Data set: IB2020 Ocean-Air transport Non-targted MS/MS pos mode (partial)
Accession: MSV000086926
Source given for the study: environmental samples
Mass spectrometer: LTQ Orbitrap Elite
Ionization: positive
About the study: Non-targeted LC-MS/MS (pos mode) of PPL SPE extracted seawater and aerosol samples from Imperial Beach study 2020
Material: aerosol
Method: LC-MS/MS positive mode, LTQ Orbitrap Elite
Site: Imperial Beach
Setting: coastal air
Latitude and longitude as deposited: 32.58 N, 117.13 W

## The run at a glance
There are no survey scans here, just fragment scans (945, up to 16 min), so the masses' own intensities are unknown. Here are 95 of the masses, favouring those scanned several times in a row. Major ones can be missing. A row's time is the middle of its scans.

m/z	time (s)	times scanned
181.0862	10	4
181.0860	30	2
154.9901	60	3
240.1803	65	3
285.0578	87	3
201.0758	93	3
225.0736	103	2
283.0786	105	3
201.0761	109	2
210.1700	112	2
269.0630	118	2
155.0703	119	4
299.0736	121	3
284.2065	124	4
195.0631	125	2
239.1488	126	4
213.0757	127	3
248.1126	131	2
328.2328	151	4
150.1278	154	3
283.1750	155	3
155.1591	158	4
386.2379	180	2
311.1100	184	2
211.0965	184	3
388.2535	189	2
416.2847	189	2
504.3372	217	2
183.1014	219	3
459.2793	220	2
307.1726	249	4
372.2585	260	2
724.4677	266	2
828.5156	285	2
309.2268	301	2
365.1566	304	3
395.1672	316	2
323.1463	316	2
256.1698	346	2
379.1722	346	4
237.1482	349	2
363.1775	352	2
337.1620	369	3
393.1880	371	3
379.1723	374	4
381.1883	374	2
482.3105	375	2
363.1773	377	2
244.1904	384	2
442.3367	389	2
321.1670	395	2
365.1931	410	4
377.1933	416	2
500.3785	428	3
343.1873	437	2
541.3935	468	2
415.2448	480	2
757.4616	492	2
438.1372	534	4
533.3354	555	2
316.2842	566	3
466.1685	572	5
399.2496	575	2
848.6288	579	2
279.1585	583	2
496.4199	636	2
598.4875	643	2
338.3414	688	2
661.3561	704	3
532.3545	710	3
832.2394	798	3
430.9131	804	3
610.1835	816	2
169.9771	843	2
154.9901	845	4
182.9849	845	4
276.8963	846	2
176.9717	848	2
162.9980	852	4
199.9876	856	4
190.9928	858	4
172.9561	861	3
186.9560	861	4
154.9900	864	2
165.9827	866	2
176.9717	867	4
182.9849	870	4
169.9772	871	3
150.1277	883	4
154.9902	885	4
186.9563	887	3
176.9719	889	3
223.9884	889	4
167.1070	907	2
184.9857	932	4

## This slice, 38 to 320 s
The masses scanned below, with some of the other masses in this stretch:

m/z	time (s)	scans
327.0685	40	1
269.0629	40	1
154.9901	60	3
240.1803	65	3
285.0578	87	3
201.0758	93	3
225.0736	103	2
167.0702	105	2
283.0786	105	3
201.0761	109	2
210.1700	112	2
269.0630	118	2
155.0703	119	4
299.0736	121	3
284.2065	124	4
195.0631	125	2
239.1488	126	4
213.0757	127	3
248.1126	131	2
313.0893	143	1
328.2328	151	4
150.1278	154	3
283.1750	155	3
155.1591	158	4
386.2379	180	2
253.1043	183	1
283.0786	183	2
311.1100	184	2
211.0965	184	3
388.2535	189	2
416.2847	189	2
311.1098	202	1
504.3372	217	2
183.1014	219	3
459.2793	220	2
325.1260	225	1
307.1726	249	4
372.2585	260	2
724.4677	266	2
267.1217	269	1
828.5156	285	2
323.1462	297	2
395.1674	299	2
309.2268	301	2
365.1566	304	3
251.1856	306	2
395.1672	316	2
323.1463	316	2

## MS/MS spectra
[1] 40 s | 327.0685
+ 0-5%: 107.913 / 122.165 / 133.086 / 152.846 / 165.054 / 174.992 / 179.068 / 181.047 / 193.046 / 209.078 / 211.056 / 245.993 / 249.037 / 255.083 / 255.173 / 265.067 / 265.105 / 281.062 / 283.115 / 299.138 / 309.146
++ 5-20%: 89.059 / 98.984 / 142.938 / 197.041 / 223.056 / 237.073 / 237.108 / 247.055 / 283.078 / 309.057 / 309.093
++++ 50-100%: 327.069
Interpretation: Tentative composition C12H16NaO9+. (p = 0.59).
Assigned peaks: 89.059 C4H9O2+ | 133.086 C6H13O3+ | 165.054 C9H9O3+ | 179.068 C8H12NaO3+ | 181.047 C7H10NaO4+ | 193.046 C8H10NaO4+ | 197.041 C7H10NaO5+ | 209.078 C9H14NaO4+ | 211.056 C8H12NaO5+ | 223.056 C9H12NaO5+ | 237.073 C10H14NaO5+ (C2H2O4 lost) | 249.037 C10H10NaO6+ (C2H6O3 lost) | 255.083 C10H16NaO6+ (C2O3 lost) | 265.067 C11H14NaO6+ (CH2O3 lost) | 281.062 C11H14NaO7+ (CH2O2 lost) | 283.078 C11H16NaO7+ (CO2 lost) | 309.057 C12H14NaO8+ (H2O lost) | 327.069 precursor

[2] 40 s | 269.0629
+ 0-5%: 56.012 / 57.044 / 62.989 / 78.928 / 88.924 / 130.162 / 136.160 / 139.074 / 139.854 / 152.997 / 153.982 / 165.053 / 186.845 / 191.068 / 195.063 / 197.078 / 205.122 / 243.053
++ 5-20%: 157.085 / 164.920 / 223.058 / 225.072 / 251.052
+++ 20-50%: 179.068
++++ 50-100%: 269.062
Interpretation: Tentative composition C10H14NaO7+. (p = 0.88).
Assigned peaks: 139.074 C8H11O2+ | 157.085 C8H13O3+ | 165.053 C9H9O3+ | 179.068 C8H12NaO3+ (C2H2O4 lost) | 191.068 C9H12NaO3+ (CH2O4 lost) | 195.063 C8H12NaO4+ (C2H2O3 lost) | 197.078 C8H14NaO4+ (C2O3 lost) | 223.058 C9H12NaO5+ (CH2O2 lost) | 225.072 C9H14NaO5+ (CO2 lost) | 251.052 C10H12NaO6+ (H2O lost) | 269.062 precursor

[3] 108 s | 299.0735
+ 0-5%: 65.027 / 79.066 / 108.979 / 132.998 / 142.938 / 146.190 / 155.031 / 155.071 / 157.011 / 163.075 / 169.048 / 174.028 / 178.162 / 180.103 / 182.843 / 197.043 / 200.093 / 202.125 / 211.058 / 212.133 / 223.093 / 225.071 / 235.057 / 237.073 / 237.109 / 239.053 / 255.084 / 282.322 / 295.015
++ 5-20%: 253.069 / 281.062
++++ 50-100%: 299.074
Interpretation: Tentative composition C11H16NaO8+.

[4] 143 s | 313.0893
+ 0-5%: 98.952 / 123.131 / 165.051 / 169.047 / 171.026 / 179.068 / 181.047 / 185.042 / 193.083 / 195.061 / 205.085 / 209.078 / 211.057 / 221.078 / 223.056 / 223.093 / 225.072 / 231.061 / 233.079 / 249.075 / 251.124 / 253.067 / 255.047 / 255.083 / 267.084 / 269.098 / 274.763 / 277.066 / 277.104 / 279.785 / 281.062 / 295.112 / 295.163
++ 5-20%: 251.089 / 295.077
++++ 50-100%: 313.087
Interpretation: C12H18NaO8+; most likely C12H18O8 as [M+Na]+. No structure assigned. (p = 0.78).
Assigned peaks: 165.051 C7H10NaO3+ | 169.047 C6H10NaO4+ | 171.026 C5H8NaO5+ | 179.068 C8H12NaO3+ | 181.047 C7H10NaO4+ | 185.042 C6H10NaO5+ | 193.083 C9H14NaO3+ | 195.061 C8H12NaO4+ | 209.078 C9H14NaO4+ | 211.057 C8H12NaO5+ | 221.078 C10H14NaO4+ (C2H4O4 lost) | 223.056 C9H12NaO5+ (C3H6O3 lost) | 223.093 C10H16NaO4+ (C2H2O4 lost) | 225.072 C9H14NaO5+ (C3H4O3 lost) | 251.089 C11H16NaO5+ (CH2O3 lost) | 253.067 C10H14NaO6+ (C2H4O2 lost) | 255.047 C9H12NaO7+ (C3H6O lost) | 255.083 C10H16NaO6+ (C2H2O2 lost) | 267.084 C11H16NaO6+ (CH2O2 lost) | 281.062 C11H14NaO7+ (CH4O lost) | 295.077 C12H16NaO7+ (H2O lost) | 313.087 precursor

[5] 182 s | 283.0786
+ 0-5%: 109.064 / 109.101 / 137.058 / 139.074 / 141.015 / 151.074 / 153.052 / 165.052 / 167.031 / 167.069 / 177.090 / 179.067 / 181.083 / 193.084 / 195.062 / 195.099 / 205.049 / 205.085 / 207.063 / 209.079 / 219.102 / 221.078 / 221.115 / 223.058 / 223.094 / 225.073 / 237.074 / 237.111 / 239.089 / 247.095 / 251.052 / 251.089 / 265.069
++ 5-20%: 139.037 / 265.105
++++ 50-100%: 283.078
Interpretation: C11H16NaO7+; most likely C11H16O7 as [M+Na]+. No structure assigned. (p = 0.87).
Assigned peaks: 109.064 C7H9O+ | 109.101 C8H13+ | 139.037 C5H8NaO3+ | 139.074 C8H11O2+ | 141.015 C4H6NaO4+ | 153.052 C6H10NaO3+ | 165.052 C7H10NaO3+ | 167.031 C6H8NaO4+ | 167.069 C9H11O3+ | 179.067 C8H12NaO3+ | 181.083 C8H14NaO3+ | 195.062 C8H12NaO4+ (C3H4O3 lost) | 195.099 C9H16NaO3+ (C2O4 lost) | 205.049 C11H9O4+ | 207.063 C9H12NaO4+ (C2H4O3 lost) | 209.079 C9H14NaO4+ (C2H2O3 lost) | 221.078 C10H14NaO4+ (CH2O3 lost) | 223.058 C9H12NaO5+ (C2H4O2 lost) | 225.073 C9H14NaO5+ (C2H2O2 lost) | 239.089 C10H16NaO5+ (CO2 lost) | 251.052 C10H12NaO6+ (CH4O lost) | 283.078 precursor

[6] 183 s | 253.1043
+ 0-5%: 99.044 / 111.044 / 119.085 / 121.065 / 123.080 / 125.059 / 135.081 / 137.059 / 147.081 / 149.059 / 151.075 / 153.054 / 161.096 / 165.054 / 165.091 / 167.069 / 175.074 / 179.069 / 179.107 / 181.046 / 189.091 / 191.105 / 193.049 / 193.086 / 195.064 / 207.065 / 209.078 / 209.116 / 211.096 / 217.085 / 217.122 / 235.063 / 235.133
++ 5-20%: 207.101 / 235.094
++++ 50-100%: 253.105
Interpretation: Tentative composition C11H18NaO5+. This spectrum alone may not be enough to confirm it. (p = 0.74).
Assigned peaks: 99.044 C5H7O2+ | 111.044 C6H7O2+ | 119.085 C9H11+ | 121.065 C8H9O+ | 123.080 C8H11O+ | 125.059 C7H9O2+ | 135.081 C9H11O+ | 137.059 C8H9O2+ | 147.081 C10H11O+ | 149.059 C9H9O2+ | 151.075 C9H11O2+ | 153.054 C8H9O3+ | 161.096 C11H13O+ | 165.054 C9H9O3+ | 165.091 C10H13O2+ | 167.069 C9H11O3+ | 175.074 C11H11O2+ | 179.069 C10H11O3+ | 179.107 C11H15O2+ | 181.046 C7H10NaO4+ (C4H8O lost) | 193.086 C11H13O3+ | 209.078 C9H14NaO4+ (C2H4O lost) | 211.096 C11H15O4+ | 235.094 C11H16NaO4+ (H2O lost) | 253.105 precursor

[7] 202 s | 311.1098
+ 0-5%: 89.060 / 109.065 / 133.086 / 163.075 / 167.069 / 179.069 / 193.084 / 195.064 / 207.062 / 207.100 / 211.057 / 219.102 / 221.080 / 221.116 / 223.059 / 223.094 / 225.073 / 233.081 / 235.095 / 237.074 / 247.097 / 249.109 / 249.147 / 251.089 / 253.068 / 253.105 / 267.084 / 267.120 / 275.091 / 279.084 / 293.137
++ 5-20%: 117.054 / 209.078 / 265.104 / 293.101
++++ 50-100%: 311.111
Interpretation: Precursor loses CH4O to 279.084, CO2 to 267.120, CH2O2 to 265.104, C2H4O2 to 251.089. Fragments with one fitting formula: 133.086 C6H13O3+, 117.054 C5H9O3+, 109.065 C7H9O+, 89.060 C4H9O2+. No confident formula. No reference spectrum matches.

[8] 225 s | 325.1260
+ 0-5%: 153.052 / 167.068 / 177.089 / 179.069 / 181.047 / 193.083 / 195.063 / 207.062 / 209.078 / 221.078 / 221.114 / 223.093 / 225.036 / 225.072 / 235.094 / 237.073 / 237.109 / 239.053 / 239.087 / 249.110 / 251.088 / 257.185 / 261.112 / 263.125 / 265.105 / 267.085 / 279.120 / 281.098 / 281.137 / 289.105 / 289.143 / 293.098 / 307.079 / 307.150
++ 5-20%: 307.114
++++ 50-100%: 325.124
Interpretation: C14H22NaO7+; most likely C14H22O7 as [M+Na]+. No structure assigned. (p = 0.75).
Assigned peaks: 153.052 C6H10NaO3+ | 167.068 C7H12NaO3+ | 177.089 C9H14NaO2+ | 181.047 C7H10NaO4+ | 193.083 C9H14NaO3+ | 195.063 C8H12NaO4+ | 207.062 C9H12NaO4+ | 209.078 C9H14NaO4+ | 221.078 C10H14NaO4+ | 221.114 C11H18NaO3+ | 223.093 C10H16NaO4+ | 225.036 C8H10NaO6+ | 225.072 C9H14NaO5+ | 235.094 C11H16NaO4+ (C3H6O3 lost) | 237.073 C10H14NaO5+ (C4H8O2 lost) | 237.109 C11H18NaO4+ (C3H4O3 lost) | 239.053 C9H12NaO6+ (C5H10O lost) | 239.087 C10H16NaO5+ (C4H6O2 lost) | 249.110 C12H18NaO4+ (C2H4O3 lost) | 251.088 C11H16NaO5+ (C3H6O2 lost) | 263.125 C13H20NaO4+ (CH2O3 lost) | 265.105 C12H18NaO5+ (C2H4O2 lost) | 279.120 C13H20NaO5+ (CH2O2 lost) | 281.098 C12H18NaO6+ (C2H4O lost) | 293.098 C13H18NaO6+ (CH4O lost) | 307.114 C14H20NaO6+ (H2O lost) | 325.124 precursor

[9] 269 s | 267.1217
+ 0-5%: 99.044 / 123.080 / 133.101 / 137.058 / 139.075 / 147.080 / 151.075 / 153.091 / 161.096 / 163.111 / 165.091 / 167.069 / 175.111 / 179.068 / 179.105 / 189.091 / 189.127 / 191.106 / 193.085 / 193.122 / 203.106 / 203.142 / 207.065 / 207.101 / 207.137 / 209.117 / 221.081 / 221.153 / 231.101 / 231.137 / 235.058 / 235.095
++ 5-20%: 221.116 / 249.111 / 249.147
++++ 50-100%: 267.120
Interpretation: Precursor loses H2O to 249.111, CH2O2 to 221.116, C2H4O2 to 207.101, CH2O2 + H2O to 203.106. Fragments with one fitting formula: 163.111 C11H15O+, 153.091 C9H13O2+, 139.075 C8H11O2+, 133.101 C10H13+, 123.080 C8H11O+, 99.044 C5H7O2+. No confident formula. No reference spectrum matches.

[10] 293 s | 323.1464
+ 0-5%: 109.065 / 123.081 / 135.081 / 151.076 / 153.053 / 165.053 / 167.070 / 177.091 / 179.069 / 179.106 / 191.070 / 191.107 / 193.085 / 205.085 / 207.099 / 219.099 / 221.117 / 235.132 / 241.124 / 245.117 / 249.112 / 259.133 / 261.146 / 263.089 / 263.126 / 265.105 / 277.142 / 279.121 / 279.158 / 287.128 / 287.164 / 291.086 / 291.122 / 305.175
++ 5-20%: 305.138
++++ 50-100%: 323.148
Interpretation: Tentative composition C15H24NaO6+. A better scan would help confirm this. (p = 0.86).
Assigned peaks: 109.065 C7H9O+ | 123.081 C8H11O+ | 135.081 C9H11O+ | 151.076 C9H11O2+ | 153.053 C6H10NaO3+ | 165.053 C9H9O3+ | 167.070 C9H11O3+ | 177.091 C11H13O2+ | 179.106 C11H15O2+ | 193.085 C11H13O3+ | 205.085 C12H13O3+ | 207.099 C10H16NaO3+ | 219.099 C11H16NaO3+ | 221.117 C13H17O3+ | 235.132 C14H19O3+ | 245.117 C15H17O3+ | 249.112 C14H17O4+ | 261.146 C14H22NaO3+ (CH2O3 lost) | 263.089 C12H16NaO5+ (C3H8O lost) | 263.126 C13H20NaO4+ (C2H4O2 lost) | 323.148 precursor

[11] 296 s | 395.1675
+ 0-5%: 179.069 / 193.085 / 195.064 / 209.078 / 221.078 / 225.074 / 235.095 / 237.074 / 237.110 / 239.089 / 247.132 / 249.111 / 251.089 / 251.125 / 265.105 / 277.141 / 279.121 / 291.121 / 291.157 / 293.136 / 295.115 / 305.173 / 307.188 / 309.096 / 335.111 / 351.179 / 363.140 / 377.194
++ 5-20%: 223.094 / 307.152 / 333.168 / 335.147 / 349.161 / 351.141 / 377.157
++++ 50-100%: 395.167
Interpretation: Tentative composition C20H27O8+. A better scan would help confirm this.

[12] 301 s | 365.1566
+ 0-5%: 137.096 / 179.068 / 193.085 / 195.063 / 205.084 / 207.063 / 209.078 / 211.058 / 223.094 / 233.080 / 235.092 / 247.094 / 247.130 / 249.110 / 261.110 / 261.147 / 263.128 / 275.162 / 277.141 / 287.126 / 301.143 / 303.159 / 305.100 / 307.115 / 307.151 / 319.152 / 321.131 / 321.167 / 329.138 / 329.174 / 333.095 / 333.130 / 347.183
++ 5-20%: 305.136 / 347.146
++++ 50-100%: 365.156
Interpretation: C17H26NaO7+; most likely C17H26O7 as [M+Na]+. No structure assigned. (p = 0.78).
Assigned peaks: 137.096 C9H13O+ | 179.068 C8H12NaO3+ | 193.085 C11H13O3+ | 195.063 C8H12NaO4+ | 209.078 C9H14NaO4+ | 211.058 C8H12NaO5+ | 223.094 C10H16NaO4+ | 247.094 C12H16NaO4+ | 247.130 C13H20NaO3+ | 249.110 C12H18NaO4+ | 261.147 C16H21O3+ | 263.128 C15H19O4+ | 277.141 C14H22NaO4+ (C3H4O3 lost) | 287.126 C17H19O4+ | 305.136 C15H22NaO5+ (C2H4O2 lost) | 307.115 C14H20NaO6+ (C3H6O lost) | 307.151 C15H24NaO5+ (C2H2O2 lost) | 319.152 C16H24NaO5+ (CH2O2 lost) | 321.131 C15H22NaO6+ (C2H4O lost) | 321.167 C16H26NaO5+ (CO2 lost) | 333.130 C16H22NaO6+ (CH4O lost) | 347.146 C17H24NaO6+ (H2O lost) | 365.156 precursor

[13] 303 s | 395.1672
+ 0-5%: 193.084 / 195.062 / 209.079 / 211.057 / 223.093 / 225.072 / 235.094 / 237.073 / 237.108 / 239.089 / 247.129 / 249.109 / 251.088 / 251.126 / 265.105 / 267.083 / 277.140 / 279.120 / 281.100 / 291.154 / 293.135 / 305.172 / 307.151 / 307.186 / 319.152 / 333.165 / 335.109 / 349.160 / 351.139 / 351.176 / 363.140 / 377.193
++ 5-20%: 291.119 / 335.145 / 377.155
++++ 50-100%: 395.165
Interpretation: C18H28NaO8+; most likely C18H28O8 as [M+Na]+. No structure assigned. (p = 0.76).
Assigned peaks: 193.084 C9H14NaO3+ | 195.062 C8H12NaO4+ | 211.057 C8H12NaO5+ | 223.093 C10H16NaO4+ | 225.072 C9H14NaO5+ | 235.094 C11H16NaO4+ | 237.073 C10H14NaO5+ | 237.108 C11H18NaO4+ | 239.089 C10H16NaO5+ | 247.129 C13H20NaO3+ | 249.109 C12H18NaO4+ | 251.088 C11H16NaO5+ | 251.126 C12H20NaO4+ | 265.105 C12H18NaO5+ | 267.083 C11H16NaO6+ | 277.140 C14H22NaO4+ | 279.120 C13H20NaO5+ | 281.100 C12H18NaO6+ | 291.119 C14H20NaO5+ | 293.135 C14H22NaO5+ | 305.172 C16H26NaO4+ (C2H2O4 lost) | 307.151 C15H24NaO5+ (C3H4O3 lost) | 307.186 C16H28NaO4+ (C2O4 lost) | 319.152 C16H24NaO5+ (C2H4O3 lost) | 333.165 C17H26NaO5+ (CH2O3 lost) | 335.109 C15H20NaO7+ (C3H8O lost) | 335.145 C16H24NaO6+ (C2H4O2 lost) | 351.139 C16H24NaO7+ (C2H4O lost) | 351.176 C17H28NaO6+ (CO2 lost) | 363.140 C17H24NaO7+ (CH4O lost) | 377.155 C18H26NaO7+ (H2O lost) | 395.165 precursor

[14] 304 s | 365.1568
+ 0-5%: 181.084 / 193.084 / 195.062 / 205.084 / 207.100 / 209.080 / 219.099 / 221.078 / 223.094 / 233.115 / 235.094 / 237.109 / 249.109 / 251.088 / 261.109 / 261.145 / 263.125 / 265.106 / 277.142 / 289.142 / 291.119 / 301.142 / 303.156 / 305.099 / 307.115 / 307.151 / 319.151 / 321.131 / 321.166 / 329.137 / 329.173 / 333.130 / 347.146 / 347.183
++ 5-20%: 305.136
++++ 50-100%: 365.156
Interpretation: C17H26NaO7+; most likely C17H26O7 as [M+Na]+. No structure assigned. (p = 0.80).
Assigned peaks: 195.062 C8H12NaO4+ | 205.084 C10H14NaO3+ | 207.100 C10H16NaO3+ | 209.080 C11H13O4+ | 219.099 C11H16NaO3+ | 221.078 C10H14NaO4+ | 223.094 C10H16NaO4+ | 235.094 C11H16NaO4+ | 237.109 C11H18NaO4+ | 249.109 C12H18NaO4+ | 251.088 C11H16NaO5+ | 261.109 C13H18NaO4+ | 261.145 C14H22NaO3+ | 263.125 C13H20NaO4+ | 265.106 C14H17O5+ | 277.142 C16H21O4+ | 289.142 C17H21O4+ | 291.119 C14H20NaO5+ (C3H6O2 lost) | 303.156 C16H24NaO4+ (CH2O3 lost) | 305.099 C14H18NaO6+ (C3H8O lost) | 305.136 C15H22NaO5+ (C2H4O2 lost) | 307.115 C14H20NaO6+ (C3H6O lost) | 307.151 C15H24NaO5+ (C2H2O2 lost) | 319.151 C16H24NaO5+ (CH2O2 lost) | 321.131 C15H22NaO6+ (C2H4O lost) | 321.166 C16H26NaO5+ (CO2 lost) | 333.130 C16H22NaO6+ (CH4O lost) | 347.146 C17H24NaO6+ (H2O lost) | 365.156 precursor

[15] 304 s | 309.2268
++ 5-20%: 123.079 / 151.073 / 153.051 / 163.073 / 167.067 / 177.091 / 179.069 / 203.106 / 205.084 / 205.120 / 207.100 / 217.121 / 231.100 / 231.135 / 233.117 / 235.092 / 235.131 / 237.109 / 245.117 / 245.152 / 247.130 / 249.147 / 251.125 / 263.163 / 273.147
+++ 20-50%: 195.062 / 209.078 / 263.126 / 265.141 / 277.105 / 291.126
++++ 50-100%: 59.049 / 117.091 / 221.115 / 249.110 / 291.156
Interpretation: Ion formula C15H33O6+; adduct and structure open. A better scan would help confirm this.

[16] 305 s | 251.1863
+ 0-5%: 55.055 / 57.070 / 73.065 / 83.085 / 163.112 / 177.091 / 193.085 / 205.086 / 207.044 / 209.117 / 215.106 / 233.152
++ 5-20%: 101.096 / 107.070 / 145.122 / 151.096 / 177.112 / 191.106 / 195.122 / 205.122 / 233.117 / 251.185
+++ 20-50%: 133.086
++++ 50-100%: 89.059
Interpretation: Tentatively Tetraethyleneglycol monobutyl ether, CCCCOCCOCCOCCOCCO or a related isomer (C12H26O5, [M+H]+). (p = 0.59). Likely class: Organooxygen compounds.
Possible structures for C12H26O5 [M+H]+ (probability): 0.35 Tetraethyleneglycol monobutyl ether, CCCCOCCOCCOCCOCCO | 0.65 not listed
Assigned peaks: 83.085 C6H11+ | 89.059 C4H9O2+ | 101.096 C6H13O+ | 107.070 C4H11O3+ | 133.086 C6H13O3+ | 145.122 C8H17O2+ | 151.096 C6H15O4+ | 177.112 C8H17O4+ (C4H10O lost) | 195.122 C8H19O5+ (C4H8 lost) | 251.185 precursor

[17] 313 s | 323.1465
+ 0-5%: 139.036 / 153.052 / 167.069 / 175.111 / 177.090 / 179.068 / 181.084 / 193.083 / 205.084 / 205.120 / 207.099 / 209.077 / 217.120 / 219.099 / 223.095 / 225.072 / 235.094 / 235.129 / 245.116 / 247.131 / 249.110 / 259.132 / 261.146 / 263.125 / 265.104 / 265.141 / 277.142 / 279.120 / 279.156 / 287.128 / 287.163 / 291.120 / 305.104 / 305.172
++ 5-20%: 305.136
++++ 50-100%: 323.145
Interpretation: C15H24NaO6+; most likely C15H24O6 as [M+Na]+. No structure assigned. A better scan would help confirm this. (p = 0.76).
Assigned peaks: 139.036 C5H8NaO3+ | 153.052 C6H10NaO3+ | 167.069 C9H11O3+ | 175.111 C12H15O+ | 177.090 C11H13O2+ | 179.068 C8H12NaO3+ | 193.083 C9H14NaO3+ | 205.120 C11H18NaO2+ | 207.099 C10H16NaO3+ | 209.077 C9H14NaO4+ | 219.099 C11H16NaO3+ | 223.095 C12H15O4+ | 225.072 C9H14NaO5+ (C6H10O lost) | 235.094 C11H16NaO4+ (C4H8O2 lost) | 235.129 C12H20NaO3+ (C3H4O3 lost) | 245.116 C15H17O3+ | 247.131 C13H20NaO3+ (C2H4O3 lost) | 261.146 C14H22NaO3+ (CH2O3 lost) | 263.125 C13H20NaO4+ (C2H4O2 lost) | 265.104 C12H18NaO5+ (C3H6O lost) | 265.141 C13H22NaO4+ (C2H2O2 lost) | 279.120 C13H20NaO5+ (C2H4O lost) | 279.156 C14H24NaO4+ (CO2 lost) | 291.120 C14H20NaO5+ (CH4O lost) | 305.136 C15H22NaO5+ (H2O lost) | 323.145 precursor

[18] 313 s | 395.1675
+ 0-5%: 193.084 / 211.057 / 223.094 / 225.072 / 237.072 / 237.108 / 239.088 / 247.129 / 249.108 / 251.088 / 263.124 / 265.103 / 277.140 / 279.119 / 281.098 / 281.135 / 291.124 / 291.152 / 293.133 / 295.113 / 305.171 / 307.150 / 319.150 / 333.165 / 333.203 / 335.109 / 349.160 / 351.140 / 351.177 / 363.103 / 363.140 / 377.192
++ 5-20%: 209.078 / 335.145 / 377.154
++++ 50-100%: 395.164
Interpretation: Tentative composition C18H28NaO8+. (p = 0.77).
Assigned peaks: 209.078 C9H14NaO4+ | 211.057 C8H12NaO5+ | 223.094 C10H16NaO4+ | 225.072 C9H14NaO5+ | 237.108 C11H18NaO4+ | 239.088 C10H16NaO5+ | 249.108 C12H18NaO4+ | 251.088 C11H16NaO5+ | 277.140 C14H22NaO4+ | 279.119 C13H20NaO5+ | 281.098 C12H18NaO6+ | 281.135 C13H22NaO5+ | 295.113 C13H20NaO6+ | 305.171 C16H26NaO4+ (C2H2O4 lost) | 307.150 C15H24NaO5+ (C3H4O3 lost) | 319.150 C16H24NaO5+ (C2H4O3 lost) | 333.165 C17H26NaO5+ (CH2O3 lost) | 335.109 C15H20NaO7+ (C3H8O lost) | 335.145 C16H24NaO6+ (C2H4O2 lost) | 349.160 C17H26NaO6+ (CH2O2 lost) | 351.140 C16H24NaO7+ (C2H4O lost) | 351.177 C17H28NaO6+ (CO2 lost) | 363.140 C17H24NaO7+ (CH4O lost) | 395.164 precursor

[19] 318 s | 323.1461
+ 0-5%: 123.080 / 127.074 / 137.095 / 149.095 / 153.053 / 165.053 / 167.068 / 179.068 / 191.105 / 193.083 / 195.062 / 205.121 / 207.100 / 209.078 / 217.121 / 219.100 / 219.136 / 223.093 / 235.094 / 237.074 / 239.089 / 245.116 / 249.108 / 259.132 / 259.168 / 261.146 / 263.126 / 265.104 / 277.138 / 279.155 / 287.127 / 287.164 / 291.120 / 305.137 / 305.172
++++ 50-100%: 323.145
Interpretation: C15H24NaO6+; most likely C15H24O6 as [M+Na]+. No structure assigned. A better scan would help confirm this. (p = 0.77).
Assigned peaks: 123.080 C8H11O+ | 127.074 C7H11O2+ | 137.095 C9H13O+ | 149.095 C10H13O+ | 153.053 C6H10NaO3+ | 167.068 C7H12NaO3+ | 179.068 C8H12NaO3+ | 191.105 C12H15O2+ | 193.083 C9H14NaO3+ | 195.062 C8H12NaO4+ | 205.121 C13H17O2+ | 209.078 C9H14NaO4+ | 217.121 C14H17O2+ | 219.100 C11H16NaO3+ | 219.136 C12H20NaO2+ | 223.093 C10H16NaO4+ | 235.094 C11H16NaO4+ (C4H8O2 lost) | 239.089 C10H16NaO5+ (C5H8O lost) | 245.116 C15H17O3+ | 249.108 C12H18NaO4+ (C3H6O2 lost) | 261.146 C14H22NaO3+ (CH2O3 lost) | 263.126 C13H20NaO4+ (C2H4O2 lost) | 265.104 C12H18NaO5+ (C3H6O lost) | 279.155 C14H24NaO4+ (CO2 lost) | 291.120 C14H20NaO5+ (CH4O lost) | 323.145 precursor

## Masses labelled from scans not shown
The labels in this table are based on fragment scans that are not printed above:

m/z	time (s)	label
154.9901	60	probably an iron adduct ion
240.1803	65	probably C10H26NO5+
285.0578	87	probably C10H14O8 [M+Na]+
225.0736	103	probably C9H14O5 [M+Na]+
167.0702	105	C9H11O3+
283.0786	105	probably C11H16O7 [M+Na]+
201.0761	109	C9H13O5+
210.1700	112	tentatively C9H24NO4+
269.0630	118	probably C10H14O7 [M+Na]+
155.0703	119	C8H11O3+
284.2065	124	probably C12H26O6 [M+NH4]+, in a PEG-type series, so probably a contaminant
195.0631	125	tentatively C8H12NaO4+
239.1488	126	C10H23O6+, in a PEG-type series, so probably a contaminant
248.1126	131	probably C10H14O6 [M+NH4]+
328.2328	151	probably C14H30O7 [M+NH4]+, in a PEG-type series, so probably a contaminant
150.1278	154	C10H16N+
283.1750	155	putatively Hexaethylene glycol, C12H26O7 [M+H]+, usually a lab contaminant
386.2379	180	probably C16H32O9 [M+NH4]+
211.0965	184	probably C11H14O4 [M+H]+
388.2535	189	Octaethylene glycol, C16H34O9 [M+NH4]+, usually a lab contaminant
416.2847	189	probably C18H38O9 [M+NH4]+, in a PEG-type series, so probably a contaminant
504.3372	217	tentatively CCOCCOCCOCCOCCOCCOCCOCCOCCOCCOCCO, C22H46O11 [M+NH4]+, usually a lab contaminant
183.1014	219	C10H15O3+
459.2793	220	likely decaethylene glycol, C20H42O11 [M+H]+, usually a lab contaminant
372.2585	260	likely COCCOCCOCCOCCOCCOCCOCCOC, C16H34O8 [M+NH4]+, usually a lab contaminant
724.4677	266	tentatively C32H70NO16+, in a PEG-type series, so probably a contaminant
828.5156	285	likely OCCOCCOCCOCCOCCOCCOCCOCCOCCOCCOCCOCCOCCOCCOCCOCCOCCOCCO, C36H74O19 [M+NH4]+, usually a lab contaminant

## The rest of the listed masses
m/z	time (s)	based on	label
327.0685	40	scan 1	tentatively C12H16NaO9+
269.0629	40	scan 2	tentatively C10H14NaO7+
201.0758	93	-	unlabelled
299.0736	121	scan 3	tentatively C11H16NaO8+
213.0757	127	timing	probably [M+H-H2O]+ of the molecule that gives 248.1126 (C10H14O6)
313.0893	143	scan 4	probably C12H18O8 [M+Na]+
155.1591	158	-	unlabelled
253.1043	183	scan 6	tentatively C11H18NaO5+
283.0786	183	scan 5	probably C11H16O7 [M+Na]+
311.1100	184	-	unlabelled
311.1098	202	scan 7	unlabelled
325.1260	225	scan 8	probably C14H22O7 [M+Na]+
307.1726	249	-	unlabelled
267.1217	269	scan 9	unlabelled
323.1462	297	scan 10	tentatively C15H24NaO6+
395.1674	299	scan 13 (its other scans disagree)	probably C18H28O8 [M+Na]+
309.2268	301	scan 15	probably C15H33O6+
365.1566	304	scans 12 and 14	probably C17H26O7 [M+Na]+
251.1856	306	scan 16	tentatively Tetraethyleneglycol monobutyl ether or an isomer, C12H26O5 [M+H]+, usually a lab contaminant
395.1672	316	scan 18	tentatively C18H28NaO8+
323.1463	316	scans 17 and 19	probably C15H24O6 [M+Na]+

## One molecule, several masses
- At 131 s, 2 masses probably come from one molecule, C10H14O6: 248.1126 [M+NH4]+ and 213.0757 [M+H-H2O]+.